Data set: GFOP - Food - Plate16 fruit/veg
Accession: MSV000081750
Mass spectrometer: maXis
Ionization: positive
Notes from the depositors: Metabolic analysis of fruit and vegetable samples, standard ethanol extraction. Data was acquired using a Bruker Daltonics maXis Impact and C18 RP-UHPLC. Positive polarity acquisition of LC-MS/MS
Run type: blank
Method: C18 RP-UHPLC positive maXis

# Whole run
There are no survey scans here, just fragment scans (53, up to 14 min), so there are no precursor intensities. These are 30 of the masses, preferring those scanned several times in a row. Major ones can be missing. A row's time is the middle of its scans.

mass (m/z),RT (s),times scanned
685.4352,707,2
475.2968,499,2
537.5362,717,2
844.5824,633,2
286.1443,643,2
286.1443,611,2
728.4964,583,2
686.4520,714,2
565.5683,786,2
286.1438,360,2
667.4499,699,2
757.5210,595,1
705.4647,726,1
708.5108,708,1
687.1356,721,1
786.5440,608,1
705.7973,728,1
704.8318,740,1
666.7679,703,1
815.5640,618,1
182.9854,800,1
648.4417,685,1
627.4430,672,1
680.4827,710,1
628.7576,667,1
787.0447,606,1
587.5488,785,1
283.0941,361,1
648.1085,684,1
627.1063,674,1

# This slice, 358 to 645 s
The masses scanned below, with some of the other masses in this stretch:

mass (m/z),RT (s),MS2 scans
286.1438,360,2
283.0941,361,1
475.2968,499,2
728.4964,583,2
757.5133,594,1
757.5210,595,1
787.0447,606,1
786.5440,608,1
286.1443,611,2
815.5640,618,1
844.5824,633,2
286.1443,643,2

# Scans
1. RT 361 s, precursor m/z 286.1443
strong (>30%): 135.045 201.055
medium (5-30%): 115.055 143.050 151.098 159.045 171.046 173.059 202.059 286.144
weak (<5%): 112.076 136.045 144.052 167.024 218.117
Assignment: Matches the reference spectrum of Piperine. Formula C17H19NO3, ion [M+H]+, structure O=C(C=CC=Cc1ccc2c(c1)OCO2)N1CCCCC1.
Peaks:
  m/z 112.076 C6H10NO+ (piece *C(=O)N1CCCCC1)
  m/z 115.055 C9H7+
  m/z 135.045 C8H7O2+
  m/z 159.045 C10H7O2+
  m/z 173.059 C11H9O2+ (piece *C=CC=Cc1ccc2c(c1)OCO2)
  m/z 201.055 C12H9O3+ (piece *C(=O)C=CC=Cc1ccc2c(c1)OCO2)
  m/z 286.144 precursor

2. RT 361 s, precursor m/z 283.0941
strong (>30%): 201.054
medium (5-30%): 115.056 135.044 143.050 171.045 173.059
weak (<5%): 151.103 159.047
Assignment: The ion is C15H16NaO4+. Another ion of the same compound would help confirm this. Estimated probability 0.93.
Peaks:
  m/z 135.044 C8H7O2+
  m/z 143.050 C10H7O+
  m/z 173.059 C11H9O2+
  m/z 201.054 C12H9O3+ (loss of C3H7NaO)

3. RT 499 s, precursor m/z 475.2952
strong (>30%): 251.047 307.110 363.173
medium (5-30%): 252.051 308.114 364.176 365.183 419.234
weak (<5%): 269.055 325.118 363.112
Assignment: Likely formula C28H43O4P ([M+H]+, ion C28H44O4P+). Estimated probability 0.90. Class: Organic phosphoric acids and derivatives.
Peaks:
  m/z 251.047 C12H12O4P+
  m/z 307.110 C16H20O4P+
  m/z 363.173 C20H28O4P+
  m/z 419.234 C24H36O4P+ (loss of C4H8)

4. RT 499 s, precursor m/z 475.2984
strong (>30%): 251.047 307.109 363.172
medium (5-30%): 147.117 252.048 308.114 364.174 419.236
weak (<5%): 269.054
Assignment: Likely formula C28H43O4P ([M+H]+, ion C28H44O4P+). Estimated probability 0.90.
Peaks:
  m/z 147.117 C11H15+
  m/z 251.047 C12H12O4P+
  m/z 307.109 C16H20O4P+
  m/z 363.172 C20H28O4P+
  m/z 419.236 C24H36O4P+ (loss of C4H8)

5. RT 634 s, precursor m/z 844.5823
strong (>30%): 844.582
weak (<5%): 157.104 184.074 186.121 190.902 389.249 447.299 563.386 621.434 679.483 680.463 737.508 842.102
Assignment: Formula only (level 4): ion C49H83NO8P+; adduct uncertain.
Peaks:
  m/z 184.074 C5H15NO4P+
  m/z 389.249 C27H33O2+
  m/z 447.299 C26H41NO5+•
  m/z 563.386 C33H56O5P+
  m/z 679.483 C43H68O4P+
  m/z 680.463 C38H67NO7P+
  m/z 737.508 C42H74O8P+
  m/z 844.582 precursor

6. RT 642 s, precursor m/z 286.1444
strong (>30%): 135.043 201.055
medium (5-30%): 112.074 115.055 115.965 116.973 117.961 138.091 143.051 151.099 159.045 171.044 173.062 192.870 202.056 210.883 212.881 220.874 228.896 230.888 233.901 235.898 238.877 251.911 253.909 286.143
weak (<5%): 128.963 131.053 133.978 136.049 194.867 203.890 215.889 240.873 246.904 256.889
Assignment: The ion is C17H20NO3+. Estimated probability 1.00.
Peaks:
  m/z 115.055 C9H7+
  m/z 135.043 C8H7O2+
  m/z 138.091 C8H12NO+
  m/z 171.044 C11H7O2+
  m/z 201.055 C12H9O3+ (loss of C5H11N)
  m/z 286.143 precursor

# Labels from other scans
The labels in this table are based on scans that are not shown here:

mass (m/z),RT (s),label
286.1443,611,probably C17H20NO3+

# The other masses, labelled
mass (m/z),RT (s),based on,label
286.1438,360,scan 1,"putatively Piperine, C17H19NO3 [M+H]+"
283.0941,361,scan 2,probably C15H16NaO4+
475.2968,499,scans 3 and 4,probably C28H43O4P [M+H]+
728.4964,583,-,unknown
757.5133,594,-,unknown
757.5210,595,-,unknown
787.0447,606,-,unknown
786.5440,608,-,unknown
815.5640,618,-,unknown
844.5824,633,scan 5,C49H83NO8P+
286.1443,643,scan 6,C17H20NO3+